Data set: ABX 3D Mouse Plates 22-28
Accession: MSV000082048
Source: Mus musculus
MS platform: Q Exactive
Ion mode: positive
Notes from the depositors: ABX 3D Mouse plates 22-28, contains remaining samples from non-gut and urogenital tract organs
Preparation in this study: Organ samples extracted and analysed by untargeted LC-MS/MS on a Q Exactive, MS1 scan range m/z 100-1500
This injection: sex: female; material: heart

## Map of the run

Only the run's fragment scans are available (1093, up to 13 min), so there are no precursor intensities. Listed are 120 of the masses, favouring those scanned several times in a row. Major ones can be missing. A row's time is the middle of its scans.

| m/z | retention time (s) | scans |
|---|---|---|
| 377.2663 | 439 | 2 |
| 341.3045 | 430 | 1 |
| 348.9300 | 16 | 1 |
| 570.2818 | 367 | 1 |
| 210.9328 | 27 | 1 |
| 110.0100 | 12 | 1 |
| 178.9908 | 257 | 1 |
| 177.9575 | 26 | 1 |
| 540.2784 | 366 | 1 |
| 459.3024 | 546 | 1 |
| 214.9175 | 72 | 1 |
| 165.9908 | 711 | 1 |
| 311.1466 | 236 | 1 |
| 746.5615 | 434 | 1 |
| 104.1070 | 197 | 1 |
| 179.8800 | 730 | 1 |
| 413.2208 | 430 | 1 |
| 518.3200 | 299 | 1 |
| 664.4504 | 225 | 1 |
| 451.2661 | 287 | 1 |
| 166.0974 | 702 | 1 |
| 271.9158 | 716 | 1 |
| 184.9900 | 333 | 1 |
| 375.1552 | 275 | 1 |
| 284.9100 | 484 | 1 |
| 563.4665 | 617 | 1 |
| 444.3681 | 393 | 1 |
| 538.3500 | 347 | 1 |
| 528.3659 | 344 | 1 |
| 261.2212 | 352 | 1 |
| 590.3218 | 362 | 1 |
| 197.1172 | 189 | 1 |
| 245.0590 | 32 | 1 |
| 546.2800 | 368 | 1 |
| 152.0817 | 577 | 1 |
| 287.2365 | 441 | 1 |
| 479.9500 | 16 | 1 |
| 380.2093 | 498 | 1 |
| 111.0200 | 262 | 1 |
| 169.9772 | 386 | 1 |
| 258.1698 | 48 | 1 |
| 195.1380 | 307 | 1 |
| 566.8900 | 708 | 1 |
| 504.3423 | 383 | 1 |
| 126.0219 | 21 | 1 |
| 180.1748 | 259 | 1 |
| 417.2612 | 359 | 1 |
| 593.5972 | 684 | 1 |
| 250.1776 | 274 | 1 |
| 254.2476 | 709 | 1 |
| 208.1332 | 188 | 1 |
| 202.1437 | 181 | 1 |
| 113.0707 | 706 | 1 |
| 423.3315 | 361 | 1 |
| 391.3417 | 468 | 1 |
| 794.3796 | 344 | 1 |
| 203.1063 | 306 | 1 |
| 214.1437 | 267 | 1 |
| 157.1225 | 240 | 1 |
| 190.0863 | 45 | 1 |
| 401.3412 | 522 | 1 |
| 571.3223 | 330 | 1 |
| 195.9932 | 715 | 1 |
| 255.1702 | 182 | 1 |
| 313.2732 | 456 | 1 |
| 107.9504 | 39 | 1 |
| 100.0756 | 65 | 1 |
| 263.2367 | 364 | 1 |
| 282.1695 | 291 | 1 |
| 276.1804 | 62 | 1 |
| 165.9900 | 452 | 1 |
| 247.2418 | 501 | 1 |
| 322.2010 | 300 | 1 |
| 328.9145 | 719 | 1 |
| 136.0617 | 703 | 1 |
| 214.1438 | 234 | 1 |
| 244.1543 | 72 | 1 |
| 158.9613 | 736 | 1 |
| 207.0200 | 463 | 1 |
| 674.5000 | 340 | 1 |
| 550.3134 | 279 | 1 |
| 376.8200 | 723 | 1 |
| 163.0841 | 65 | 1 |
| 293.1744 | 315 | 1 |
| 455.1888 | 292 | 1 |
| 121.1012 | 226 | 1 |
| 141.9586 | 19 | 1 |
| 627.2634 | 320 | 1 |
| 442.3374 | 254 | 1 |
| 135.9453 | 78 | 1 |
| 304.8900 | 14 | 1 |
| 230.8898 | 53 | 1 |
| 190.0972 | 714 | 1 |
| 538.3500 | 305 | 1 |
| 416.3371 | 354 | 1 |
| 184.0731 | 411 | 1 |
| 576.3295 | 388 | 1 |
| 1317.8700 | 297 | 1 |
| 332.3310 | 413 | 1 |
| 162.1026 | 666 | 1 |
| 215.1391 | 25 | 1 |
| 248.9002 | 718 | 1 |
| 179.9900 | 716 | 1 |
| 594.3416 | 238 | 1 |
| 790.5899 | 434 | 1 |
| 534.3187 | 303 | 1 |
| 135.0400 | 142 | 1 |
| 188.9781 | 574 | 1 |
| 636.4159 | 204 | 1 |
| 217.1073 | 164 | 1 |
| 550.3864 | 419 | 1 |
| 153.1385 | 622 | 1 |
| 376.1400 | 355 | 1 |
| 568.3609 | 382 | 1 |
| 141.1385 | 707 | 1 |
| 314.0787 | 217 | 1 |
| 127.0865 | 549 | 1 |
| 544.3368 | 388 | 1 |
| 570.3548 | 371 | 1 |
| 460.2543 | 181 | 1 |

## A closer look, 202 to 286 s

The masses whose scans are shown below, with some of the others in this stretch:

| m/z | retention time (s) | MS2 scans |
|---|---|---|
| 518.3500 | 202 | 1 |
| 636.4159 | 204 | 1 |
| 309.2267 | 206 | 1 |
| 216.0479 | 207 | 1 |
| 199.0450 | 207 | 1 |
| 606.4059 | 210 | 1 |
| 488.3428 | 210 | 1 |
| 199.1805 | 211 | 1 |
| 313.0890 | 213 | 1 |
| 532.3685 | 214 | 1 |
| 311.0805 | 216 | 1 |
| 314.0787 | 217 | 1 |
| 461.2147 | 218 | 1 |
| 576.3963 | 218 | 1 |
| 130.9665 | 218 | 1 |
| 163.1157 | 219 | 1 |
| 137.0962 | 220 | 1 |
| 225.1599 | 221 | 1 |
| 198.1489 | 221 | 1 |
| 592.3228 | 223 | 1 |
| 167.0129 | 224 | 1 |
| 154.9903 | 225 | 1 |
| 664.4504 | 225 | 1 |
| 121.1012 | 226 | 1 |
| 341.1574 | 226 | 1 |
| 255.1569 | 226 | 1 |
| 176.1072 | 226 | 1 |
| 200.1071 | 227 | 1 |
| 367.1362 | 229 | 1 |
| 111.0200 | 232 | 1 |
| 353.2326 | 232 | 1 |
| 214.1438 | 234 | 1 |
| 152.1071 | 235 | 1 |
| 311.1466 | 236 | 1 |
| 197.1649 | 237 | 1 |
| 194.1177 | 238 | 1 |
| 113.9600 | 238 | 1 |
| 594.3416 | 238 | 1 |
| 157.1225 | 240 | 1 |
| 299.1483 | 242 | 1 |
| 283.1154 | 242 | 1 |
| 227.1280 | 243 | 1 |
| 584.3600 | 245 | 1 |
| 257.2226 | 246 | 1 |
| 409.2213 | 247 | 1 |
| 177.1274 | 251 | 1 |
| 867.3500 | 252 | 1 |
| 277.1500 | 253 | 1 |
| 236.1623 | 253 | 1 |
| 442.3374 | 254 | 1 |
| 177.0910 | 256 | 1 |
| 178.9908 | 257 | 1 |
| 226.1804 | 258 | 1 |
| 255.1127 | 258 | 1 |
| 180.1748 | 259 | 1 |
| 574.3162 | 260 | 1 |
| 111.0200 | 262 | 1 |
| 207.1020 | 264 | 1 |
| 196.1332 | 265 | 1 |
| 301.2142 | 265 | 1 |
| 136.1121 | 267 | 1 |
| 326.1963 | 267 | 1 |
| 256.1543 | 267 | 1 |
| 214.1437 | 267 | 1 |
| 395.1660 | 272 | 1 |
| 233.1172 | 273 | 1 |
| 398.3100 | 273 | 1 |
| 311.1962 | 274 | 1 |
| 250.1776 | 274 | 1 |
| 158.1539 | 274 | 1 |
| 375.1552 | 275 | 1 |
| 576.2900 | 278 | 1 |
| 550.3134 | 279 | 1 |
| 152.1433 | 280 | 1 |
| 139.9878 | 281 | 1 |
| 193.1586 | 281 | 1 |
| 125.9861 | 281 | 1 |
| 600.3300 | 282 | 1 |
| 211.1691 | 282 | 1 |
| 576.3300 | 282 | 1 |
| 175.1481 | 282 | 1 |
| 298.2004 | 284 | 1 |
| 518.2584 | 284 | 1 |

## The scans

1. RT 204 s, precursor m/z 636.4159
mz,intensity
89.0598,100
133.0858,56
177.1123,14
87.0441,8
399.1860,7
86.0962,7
Likely formula C28H58O14 ([M+NH4]+, ion C28H62NO14+). Confidence 0.93.
Assigned peaks:
m/z 87.0441 C4H7O2+
m/z 89.0598 C4H9O2+
m/z 133.0858 C6H13O3+
m/z 177.1123 C8H17O4+
Possible structures for C28H58O14 [M+NH4]+ (probability):
CCOCCOCCOCCOCCOCCOCCOCCOCCOCCOCCOCCOCCOCCO, p=19%
OCCOCCOCCOCCOCCOCCOCCCCOCCOCCOCCOCCOCCOCCO (in silico), p=13%
none of these, p=68%

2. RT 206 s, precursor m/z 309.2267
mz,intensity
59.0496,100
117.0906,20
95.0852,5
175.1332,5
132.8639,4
Likely formula C15H32O6 ([M+H]+, ion C15H33O6+). Confidence 0.98.
Assigned peaks:
m/z 59.0496 C3H7O+
m/z 95.0852 C7H11+
m/z 117.0906 C6H13O2+
m/z 175.1332 C9H19O3+
Possible structures for C15H32O6 [M+H]+ (probability):
PPG (5), CC(O)COC(C)COC(C)COC(C)COC(C)CO, p=28%
CC(O)COCC(C)OC(C)COCC(C)OC(C)CO, p=8%
CC(O)COC(C)COCC(C)OCC(C)OCC(C)O, p=4%
OCCCOCCCOCCCOCCCOCCCO, p=3%
none of these, p=57%

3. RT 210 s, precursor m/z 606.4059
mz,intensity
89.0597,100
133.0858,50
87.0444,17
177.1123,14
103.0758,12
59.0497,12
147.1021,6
Likely formula C27H56O13 ([M+NH4]+, ion C27H60NO13+). Confidence 0.98. Likely class: Organooxygen compounds.
Assigned peaks:
m/z 59.0497 C3H7O+
m/z 87.0444 C4H7O2+
m/z 89.0597 C4H9O2+
m/z 103.0758 C5H11O2+
m/z 133.0858 C6H13O3+
m/z 147.1021 C7H15O3+
m/z 177.1123 C8H17O4+

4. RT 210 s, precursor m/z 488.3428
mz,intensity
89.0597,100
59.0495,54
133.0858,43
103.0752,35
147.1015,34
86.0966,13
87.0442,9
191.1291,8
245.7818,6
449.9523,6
Likely formula C22H46O10 ([M+NH4]+, ion C22H50NO10+). Confidence 0.97.
Assigned peaks:
m/z 59.0495 C3H7O+
m/z 87.0442 C4H7O2+
m/z 89.0597 C4H9O2+
m/z 103.0752 C5H11O2+
m/z 133.0858 C6H13O3+
m/z 147.1015 C7H15O3+
Possible structures for C22H46O10 [M+NH4]+ (probability):
CCCOCCOCCOCCOCCOCCOCCOCCOCCOCCOC, p=28%
COCCOCCOCCOCCOCCOCCOCCOCCOCCOC(C)C, p=11%
none of these, p=61%

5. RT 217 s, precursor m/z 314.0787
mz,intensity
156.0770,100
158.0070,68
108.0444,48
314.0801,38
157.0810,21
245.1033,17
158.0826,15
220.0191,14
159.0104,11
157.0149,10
Fragments with one fitting formula: 156.0770 C6H10N3O2+, 108.0444 C6H6NO+.

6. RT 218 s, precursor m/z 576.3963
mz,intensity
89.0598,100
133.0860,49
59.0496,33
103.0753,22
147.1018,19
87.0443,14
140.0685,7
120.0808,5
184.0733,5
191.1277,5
Likely formula C26H54O12 ([M+NH4]+, ion C26H58NO12+). Confidence 0.97.
Assigned peaks:
m/z 59.0496 C3H7O+
m/z 87.0443 C4H7O2+
m/z 89.0598 C4H9O2+
m/z 103.0753 C5H11O2+
m/z 133.0860 C6H13O3+
m/z 147.1018 C7H15O3+
m/z 191.1277 C9H19O4+
Possible structures for C26H54O12 [M+NH4]+ (probability):
COCCOCCOCCOCCOCCOCCOCCOCCOCCOCCOCCOC(C)C, p=21%
CCCOCCOCCOCCOCCOCCOCCOCCOCCOCCOCCOCCOC, p=9%
CCCOCCOCCOCCOCC(COCCOCCOCCOC)OCCOCCOCCOC, p=4%
none of these, p=66%

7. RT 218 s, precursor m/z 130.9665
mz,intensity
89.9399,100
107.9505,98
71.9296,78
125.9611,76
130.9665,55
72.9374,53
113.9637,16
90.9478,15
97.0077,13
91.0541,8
Reads as iron adduct ion (FeC2H5NO2+). Confidence 0.97.

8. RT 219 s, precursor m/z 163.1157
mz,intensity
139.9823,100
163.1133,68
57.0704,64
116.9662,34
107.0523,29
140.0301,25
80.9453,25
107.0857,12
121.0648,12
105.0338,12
Mass differences fit C4H8 to 107.0523. Fragments with one fitting formula: 57.0704 C4H9+.

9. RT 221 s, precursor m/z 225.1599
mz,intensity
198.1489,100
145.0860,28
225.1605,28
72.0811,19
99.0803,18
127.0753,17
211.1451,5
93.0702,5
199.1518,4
Mass differences fit HCN to 198.1489. Candidate ion formulas, none certain: C12H21N2O2+ 0.70. Assuming C12H21N2O2+: assigned product ions: 211.1451 C11H19N2O2+, 198.1489 C11H20NO2+, 127.0753 C7H11O2+, 99.0803 C6H11O+, 93.0702 C7H9+, 72.0811 C4H10N+.

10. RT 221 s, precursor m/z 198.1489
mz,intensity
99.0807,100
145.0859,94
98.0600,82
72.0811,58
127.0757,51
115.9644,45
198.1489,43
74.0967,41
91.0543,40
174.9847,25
Likely formula C11H19NO2 ([M+H]+, ion C11H20NO2+). Confidence 0.78.
Assigned peaks:
m/z 72.0811 C4H10N+
m/z 74.0967 C4H12N+
m/z 91.0543 C7H7+
m/z 98.0600 C5H8NO+
m/z 99.0807 C6H11O+ loss of C5H9NO
m/z 127.0757 C7H11O2+ loss of C4H9N
m/z 198.1489 precursor
Possible structures for C11H19NO2 [M+H]+ (probability):
1-pyrrolidin-1-ylheptane-1,6-dione, CC(=O)CCCCC(=O)N1CCCC1, p=31%
none of these, p=69%

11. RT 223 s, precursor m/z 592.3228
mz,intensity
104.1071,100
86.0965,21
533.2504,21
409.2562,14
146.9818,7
Ion formula probably C26H52NNaO10P+. Confidence 0.69.
Assigned peaks:
m/z 86.0965 C5H12N+
m/z 104.1071 C5H14NO+
m/z 146.9818 C2H5NaO4P+
m/z 409.2562 C21H38NaO6+
m/z 533.2504 C23H43NaO10P+ loss of C3H9N

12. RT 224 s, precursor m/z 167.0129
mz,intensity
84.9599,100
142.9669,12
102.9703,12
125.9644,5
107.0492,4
Likely inorganic or metal-containing ion. Confidence 0.80.

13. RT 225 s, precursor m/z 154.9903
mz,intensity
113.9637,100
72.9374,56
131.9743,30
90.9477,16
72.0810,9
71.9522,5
Likely inorganic or metal-containing ion. Confidence 0.80.

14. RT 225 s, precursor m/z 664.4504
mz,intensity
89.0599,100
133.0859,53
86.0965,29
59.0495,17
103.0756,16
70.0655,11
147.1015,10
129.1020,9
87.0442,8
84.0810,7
Ion formula probably C30H66NO14+. This scan alone may not settle the call. Confidence 0.85.
Assigned peaks:
m/z 59.0495 C3H7O+
m/z 87.0442 C4H7O2+
m/z 89.0599 C4H9O2+
m/z 103.0756 C5H11O2+
m/z 133.0859 C6H13O3+
m/z 147.1015 C7H15O3+

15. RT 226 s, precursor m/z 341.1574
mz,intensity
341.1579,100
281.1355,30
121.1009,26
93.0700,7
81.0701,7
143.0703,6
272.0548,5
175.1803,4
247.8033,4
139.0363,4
Likely formula C15H26O7 ([M+Na]+, ion C15H26NaO7+). Confidence 0.96.
Assigned peaks:
m/z 81.0701 C6H9+
m/z 93.0700 C7H9+
m/z 121.1009 C9H13+
m/z 139.0363 C5H8NaO3+
m/z 143.0703 C7H11O3+
m/z 281.1355 C13H22NaO5+ loss of C2H4O2
m/z 341.1579 precursor

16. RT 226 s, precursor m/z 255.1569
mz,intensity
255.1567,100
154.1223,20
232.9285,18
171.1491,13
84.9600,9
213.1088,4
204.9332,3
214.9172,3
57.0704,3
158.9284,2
Likely inorganic or metal-containing ion. This scan alone may not settle the call. Confidence 0.78.

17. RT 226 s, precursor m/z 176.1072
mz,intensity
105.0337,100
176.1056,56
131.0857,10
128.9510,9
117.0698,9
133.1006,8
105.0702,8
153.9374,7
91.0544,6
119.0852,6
Composition C11H14NO+; not identified further. Confidence 0.99.
Assigned peaks:
m/z 91.0544 C7H7+ loss of C4H7NO
m/z 105.0337 C7H5O+ loss of C4H9N
m/z 105.0702 C8H9+ loss of C3H5NO
m/z 117.0698 C9H9+ loss of C2H5NO
m/z 119.0852 C9H11+ loss of C2H3NO
m/z 131.0857 C10H11+ loss of CH3NO
m/z 133.1006 C10H13+ loss of HNCO
m/z 176.1056 precursor

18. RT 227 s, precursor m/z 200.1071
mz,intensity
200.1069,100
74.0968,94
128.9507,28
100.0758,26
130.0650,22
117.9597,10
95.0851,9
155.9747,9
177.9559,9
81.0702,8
Composition C13H14NO+; not identified further. This scan alone may not settle the call.

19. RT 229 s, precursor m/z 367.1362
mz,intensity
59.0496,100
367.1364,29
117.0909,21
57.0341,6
Ion formula probably C16H24NaO8+. Confidence 0.84.
Assigned peaks:
m/z 57.0341 C3H5O+
m/z 59.0496 C3H7O+
m/z 117.0909 C6H13O2+
m/z 367.1364 precursor

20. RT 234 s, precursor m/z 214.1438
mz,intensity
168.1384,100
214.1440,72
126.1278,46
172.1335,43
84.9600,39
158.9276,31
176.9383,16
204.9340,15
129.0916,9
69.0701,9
Likely formula C11H19NO3 ([M+H]+, ion C11H20NO3+). Confidence 0.85.
Assigned peaks:
m/z 69.0701 C5H9+
m/z 126.1278 C8H16N+ loss of C3H4O3
m/z 129.0916 C7H13O2+ loss of C4H7NO
m/z 168.1384 C10H18NO+ loss of CH2O2
m/z 172.1335 C9H18NO2+ loss of C2H2O
m/z 214.1440 precursor
Possible structures for C11H19NO3 [M+H]+ (probability):
4-methyl-2-[[(Z)-4-oxopent-2-en-2-yl]amino]pentanoic acid, CC(=O)C=C(C)NC(CC(C)C)C(=O)O, p=18%
CCC(C)C(NC(C)=CC(C)=O)C(=O)O (in silico), p=3%
none of these, p=79%

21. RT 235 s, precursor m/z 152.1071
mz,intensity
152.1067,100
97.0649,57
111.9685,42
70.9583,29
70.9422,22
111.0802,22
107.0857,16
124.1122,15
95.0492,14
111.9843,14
Ion formula probably C9H14NO+. This ion alone may not settle the call. Confidence 0.80.
Assigned peaks:
m/z 95.0492 C6H7O+ loss of C3H7N
m/z 97.0649 C6H9O+ loss of C3H5N
m/z 107.0857 C8H11+ loss of CH3NO
m/z 111.0802 C7H11O+ loss of C2H3N
m/z 124.1122 C8H14N+ loss of CO
m/z 152.1067 precursor

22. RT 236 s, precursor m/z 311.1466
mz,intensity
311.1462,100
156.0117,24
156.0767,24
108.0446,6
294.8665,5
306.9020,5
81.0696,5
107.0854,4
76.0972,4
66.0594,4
The ion at 156.0767 would be the monomer if this is a proton-bound dimer. Fragments with one fitting formula: 156.0767 C6H10N3O2+, 108.0446 C6H6NO+, 107.0854 C8H11+, 81.0696 C6H9+.

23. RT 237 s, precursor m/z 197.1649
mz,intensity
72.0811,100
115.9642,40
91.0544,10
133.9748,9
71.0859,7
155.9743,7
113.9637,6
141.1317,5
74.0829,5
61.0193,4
Ion formula probably C11H21N2O+. Confidence 0.62.
Assigned peaks:
m/z 71.0859 C5H11+
m/z 72.0811 C4H10N+
m/z 91.0544 C7H7+

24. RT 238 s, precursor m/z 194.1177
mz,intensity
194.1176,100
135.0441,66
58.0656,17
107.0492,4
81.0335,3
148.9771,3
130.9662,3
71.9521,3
[M]+ of C11H16NO2; best candidate, uncertain: (4-carboxyphenyl)methyl-trimethylazanium, C[N+](C)(C)Cc1ccc(C(=O)O)cc1. Confidence 0.56.
Assigned peaks:
m/z 58.0656 C3H8N+
m/z 81.0335 C5H5O+
m/z 107.0492 C7H7O+ loss of C4H9NO
m/z 135.0441 C8H7O2+ loss of C3H9N
m/z 194.1176 precursor
Possible structures for C11H16NO2 [M]+ (probability):
(4-carboxyphenyl)methyl-trimethylazanium, C[N+](C)(C)Cc1ccc(C(=O)O)cc1, p=56%
(3-carboxyphenyl)methyl-trimethylazanium, C[N+](C)(C)Cc1cccc(C(=O)O)c1, p=6%
none of these, p=38%

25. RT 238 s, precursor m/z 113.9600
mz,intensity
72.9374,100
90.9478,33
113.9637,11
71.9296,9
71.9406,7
Likely inorganic or metal-containing ion. Confidence 0.80.

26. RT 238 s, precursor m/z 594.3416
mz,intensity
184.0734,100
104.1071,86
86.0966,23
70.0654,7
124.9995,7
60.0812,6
Ion formula probably C28H53NO10P+. This scan alone may not settle the call. Confidence 0.72.
Assigned peaks:
m/z 60.0812 C3H10N+
m/z 70.0654 C4H8N+
m/z 86.0966 C5H12N+
m/z 104.1071 C5H14NO+
m/z 124.9995 C2H6O4P+
m/z 184.0734 C5H15NO4P+

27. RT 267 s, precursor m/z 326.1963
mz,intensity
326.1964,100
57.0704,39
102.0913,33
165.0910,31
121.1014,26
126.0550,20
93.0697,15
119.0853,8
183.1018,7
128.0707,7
Composition C17H28NO5+; not identified further. Confidence 0.96.
Assigned peaks:
m/z 57.0704 C4H9+
m/z 93.0697 C7H9+
m/z 102.0913 C5H12NO+
m/z 119.0853 C9H11+
m/z 121.1014 C9H13+
m/z 126.0550 C6H8NO2+
m/z 128.0707 C6H10NO2+
m/z 165.0910 C10H13O2+
m/z 183.1018 C10H15O3+
m/z 326.1964 precursor

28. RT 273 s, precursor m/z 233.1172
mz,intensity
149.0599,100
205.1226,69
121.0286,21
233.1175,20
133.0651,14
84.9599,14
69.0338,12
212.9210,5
Composition C14H17O3+; not identified further. Confidence 1.00. Likely class: Organooxygen compounds.
Assigned peaks:
m/z 69.0338 C4H5O+
m/z 121.0286 C7H5O2+
m/z 133.0651 C9H9O+
m/z 149.0599 C9H9O2+ loss of C5H8O
m/z 205.1226 C13H17O2+ loss of CO
m/z 233.1175 precursor

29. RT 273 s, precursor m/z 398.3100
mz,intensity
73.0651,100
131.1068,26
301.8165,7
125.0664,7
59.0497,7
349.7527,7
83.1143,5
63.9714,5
Likely formula C19H40O7 ([M+NH4]+, ion C19H44NO7+). Confidence 0.97.
Assigned peaks:
m/z 59.0497 C3H7O+
m/z 73.0651 C4H9O+
m/z 131.1068 C7H15O2+
Possible structures for C19H40O7 [M+NH4]+ (probability):
COCC(C)OCC(C)OCC(C)OCC(C)OCC(C)OCC(C)O, p=21%
COC(C)COC(C)COC(C)COC(C)COC(C)COC(C)CO, p=7%
none of these, p=72%

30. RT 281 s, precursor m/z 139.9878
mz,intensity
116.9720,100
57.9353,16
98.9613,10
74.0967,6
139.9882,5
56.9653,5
Likely inorganic or metal-containing ion. This scan alone may not settle the call. Confidence 0.78.

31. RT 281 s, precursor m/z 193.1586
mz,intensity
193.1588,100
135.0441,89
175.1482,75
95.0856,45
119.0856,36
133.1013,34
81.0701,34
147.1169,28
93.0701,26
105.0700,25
Likely formula C13H20O ([M+H]+, ion C13H21O+). Confidence 0.80.
Assigned peaks:
m/z 81.0701 C6H9+
m/z 93.0701 C7H9+
m/z 95.0856 C7H11+ loss of C6H10O
m/z 105.0700 C8H9+ loss of C5H12O
m/z 119.0856 C9H11+ loss of C4H10O
m/z 133.1013 C10H13+ loss of C3H8O
m/z 147.1169 C11H15+ loss of C2H6O
m/z 175.1482 C13H19+ loss of H2O
m/z 193.1588 precursor

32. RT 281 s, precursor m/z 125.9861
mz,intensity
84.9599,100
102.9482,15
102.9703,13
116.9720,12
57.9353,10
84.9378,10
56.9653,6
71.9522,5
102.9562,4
Likely inorganic or metal-containing ion. Confidence 0.80.

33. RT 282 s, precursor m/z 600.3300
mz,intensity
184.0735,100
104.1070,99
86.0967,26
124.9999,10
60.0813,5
Likely formula C30H50NO9P ([M+H]+, ion C30H51NO9P+). Confidence 0.73.
Assigned peaks:
m/z 60.0813 C3H10N+
m/z 86.0967 C5H12N+
m/z 104.1070 C5H14NO+
m/z 124.9999 C2H6O4P+
m/z 184.0735 C5H15NO4P+

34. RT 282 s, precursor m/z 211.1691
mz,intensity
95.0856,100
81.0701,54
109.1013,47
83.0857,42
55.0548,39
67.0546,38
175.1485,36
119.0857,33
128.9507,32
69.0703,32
Likely the lipid FA 13:1;O (C13H24O3, [M+H-H2O]+). Confidence 0.73.
Assigned peaks:
m/z 55.0548 C4H7+
m/z 67.0546 C5H7+
m/z 69.0703 C5H9+
m/z 81.0701 C6H9+
m/z 83.0857 C6H11+
m/z 95.0856 C7H11+
m/z 109.1013 C8H13+
m/z 175.1485 C13H19+ loss of 2 H2O

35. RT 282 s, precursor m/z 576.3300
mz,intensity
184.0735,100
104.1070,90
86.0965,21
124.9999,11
Likely formula C28H50NO9P ([M+H]+, ion C28H51NO9P+). Confidence 0.98.
Assigned peaks:
m/z 86.0965 C5H12N+
m/z 104.1070 C5H14NO+
m/z 124.9999 C2H6O4P+
m/z 184.0735 C5H15NO4P+

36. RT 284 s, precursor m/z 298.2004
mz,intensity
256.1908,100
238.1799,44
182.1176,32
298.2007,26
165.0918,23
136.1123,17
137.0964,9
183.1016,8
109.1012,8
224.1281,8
Ion formula probably C16H28NO4+. Confidence 0.81.
Assigned peaks:
m/z 109.1012 C8H13+
m/z 136.1123 C9H14N+
m/z 137.0964 C9H13O+
m/z 165.0918 C10H13O2+
m/z 182.1176 C10H16NO2+
m/z 183.1016 C10H15O3+
m/z 224.1281 C12H18NO3+ loss of C4H10O
m/z 238.1799 C14H24NO2+ loss of C2H4O2
m/z 256.1908 C14H26NO3+ loss of C2H2O
m/z 298.2007 precursor

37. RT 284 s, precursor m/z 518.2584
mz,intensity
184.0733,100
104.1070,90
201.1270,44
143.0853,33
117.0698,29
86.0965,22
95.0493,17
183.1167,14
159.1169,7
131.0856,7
Fragments with one fitting formula: 159.1169 C12H15+, 143.0853 C11H11+, 131.0856 C10H11+, 117.0698 C9H9+, 104.1070 C5H14NO+, 95.0493 C6H7O+, 86.0965 C5H12N+. Often a marker: 104.1070 (choline); isomers are possible.

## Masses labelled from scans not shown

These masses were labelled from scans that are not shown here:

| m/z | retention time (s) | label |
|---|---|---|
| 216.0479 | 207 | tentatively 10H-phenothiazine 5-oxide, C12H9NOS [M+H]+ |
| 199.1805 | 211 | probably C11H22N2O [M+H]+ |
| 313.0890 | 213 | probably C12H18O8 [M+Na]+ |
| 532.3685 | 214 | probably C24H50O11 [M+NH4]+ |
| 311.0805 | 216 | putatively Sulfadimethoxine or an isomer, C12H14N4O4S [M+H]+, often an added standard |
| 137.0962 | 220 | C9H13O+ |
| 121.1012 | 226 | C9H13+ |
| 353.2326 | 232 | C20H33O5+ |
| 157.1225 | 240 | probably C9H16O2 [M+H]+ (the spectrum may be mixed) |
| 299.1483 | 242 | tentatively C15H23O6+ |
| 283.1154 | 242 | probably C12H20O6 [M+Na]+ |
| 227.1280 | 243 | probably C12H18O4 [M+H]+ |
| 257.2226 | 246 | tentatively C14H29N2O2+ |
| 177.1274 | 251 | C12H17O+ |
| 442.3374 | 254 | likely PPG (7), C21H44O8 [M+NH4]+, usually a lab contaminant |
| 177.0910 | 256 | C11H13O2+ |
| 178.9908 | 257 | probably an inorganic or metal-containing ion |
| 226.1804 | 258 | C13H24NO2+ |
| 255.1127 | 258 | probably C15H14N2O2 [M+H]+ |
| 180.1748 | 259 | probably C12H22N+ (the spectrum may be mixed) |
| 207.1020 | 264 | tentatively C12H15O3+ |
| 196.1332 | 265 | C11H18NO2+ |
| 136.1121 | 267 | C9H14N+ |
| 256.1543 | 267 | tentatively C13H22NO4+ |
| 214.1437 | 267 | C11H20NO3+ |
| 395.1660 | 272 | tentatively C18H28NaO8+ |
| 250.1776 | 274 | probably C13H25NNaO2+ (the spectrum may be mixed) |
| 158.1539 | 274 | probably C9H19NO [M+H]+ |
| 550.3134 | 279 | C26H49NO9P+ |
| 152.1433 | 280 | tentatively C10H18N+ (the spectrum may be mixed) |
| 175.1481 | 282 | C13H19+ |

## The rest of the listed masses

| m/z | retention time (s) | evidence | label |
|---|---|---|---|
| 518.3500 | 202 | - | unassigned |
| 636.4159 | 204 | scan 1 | probably C28H58O14 [M+NH4]+, in a PEG-type series, so probably a contaminant |
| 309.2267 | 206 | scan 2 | probably C15H32O6 [M+H]+ |
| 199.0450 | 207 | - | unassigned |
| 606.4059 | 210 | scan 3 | probably C27H56O13 [M+NH4]+ |
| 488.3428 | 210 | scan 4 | probably C22H46O10 [M+NH4]+ |
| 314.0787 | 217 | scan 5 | unassigned |
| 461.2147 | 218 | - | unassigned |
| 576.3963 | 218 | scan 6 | probably C26H54O12 [M+NH4]+ |
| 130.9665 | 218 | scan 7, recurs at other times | probably an iron adduct ion (perhaps background, or a peak's tail) |
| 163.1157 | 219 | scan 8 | unassigned |
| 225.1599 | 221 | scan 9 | unassigned |
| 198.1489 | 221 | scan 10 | probably C11H19NO2 [M+H]+ |
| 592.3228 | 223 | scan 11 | tentatively C26H52NNaO10P+ |
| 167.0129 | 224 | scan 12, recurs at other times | probably an inorganic or metal-containing ion (perhaps background, or a peak's tail) |
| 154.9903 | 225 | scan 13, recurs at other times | probably an inorganic or metal-containing ion (perhaps background, or a peak's tail) |
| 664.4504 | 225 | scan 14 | tentatively C30H66NO14+ |
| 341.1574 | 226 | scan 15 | probably C15H26O7 [M+Na]+ |
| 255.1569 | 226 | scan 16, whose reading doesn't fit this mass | unassigned |
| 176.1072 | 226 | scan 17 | C11H14NO+ |
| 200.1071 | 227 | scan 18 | probably C13H14NO+ |
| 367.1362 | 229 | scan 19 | tentatively C16H24NaO8+ |
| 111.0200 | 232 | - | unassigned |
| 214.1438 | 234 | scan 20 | probably C11H19NO3 [M+H]+ |
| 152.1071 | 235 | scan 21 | tentatively C9H14NO+ |
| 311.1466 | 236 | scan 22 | unassigned |
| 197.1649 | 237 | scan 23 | tentatively C11H21N2O+ |
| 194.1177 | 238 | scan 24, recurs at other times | tentatively (4-carboxyphenyl)methyl-trimethylazanium, C11H16NO2 [M]+, usually a lab contaminant (perhaps background, or a peak's tail) |
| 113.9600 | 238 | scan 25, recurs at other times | probably an inorganic or metal-containing ion (perhaps background, or a peak's tail) |
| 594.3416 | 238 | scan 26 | tentatively C28H53NO10P+ |
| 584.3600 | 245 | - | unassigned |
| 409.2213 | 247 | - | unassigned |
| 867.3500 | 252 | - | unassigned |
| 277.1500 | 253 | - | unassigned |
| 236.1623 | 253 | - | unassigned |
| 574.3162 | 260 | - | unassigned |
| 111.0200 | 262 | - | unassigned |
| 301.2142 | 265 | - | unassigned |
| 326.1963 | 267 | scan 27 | C17H28NO5+ |
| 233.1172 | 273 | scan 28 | C14H17O3+ |
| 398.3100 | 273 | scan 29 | probably C19H40O7 [M+NH4]+ |
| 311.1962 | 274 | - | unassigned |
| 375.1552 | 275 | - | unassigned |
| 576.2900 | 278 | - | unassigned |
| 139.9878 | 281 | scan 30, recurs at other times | probably an inorganic or metal-containing ion (perhaps background, or a peak's tail) |
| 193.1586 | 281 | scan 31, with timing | probably [M+H-2H2O]+ of the molecule that gives 211.1691 (likely FA 13:1;O) |
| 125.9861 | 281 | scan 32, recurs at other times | probably an inorganic or metal-containing ion (perhaps background, or a peak's tail) |
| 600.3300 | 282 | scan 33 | probably C30H50NO9P [M+H]+ |
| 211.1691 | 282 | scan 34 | likely FA 13:1;O, C13H24O3 [M+H-H2O]+ |
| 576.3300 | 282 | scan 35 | probably C28H50NO9P [M+H]+ |
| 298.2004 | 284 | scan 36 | tentatively C16H28NO4+ |
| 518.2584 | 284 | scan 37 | unassigned |

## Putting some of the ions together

- At 282 s, 2 masses probably come from one molecule, likely FA 13:1;O (C13H24O3): 211.1691 [M+H-H2O]+ and 193.1586 [M+H-2H2O]+.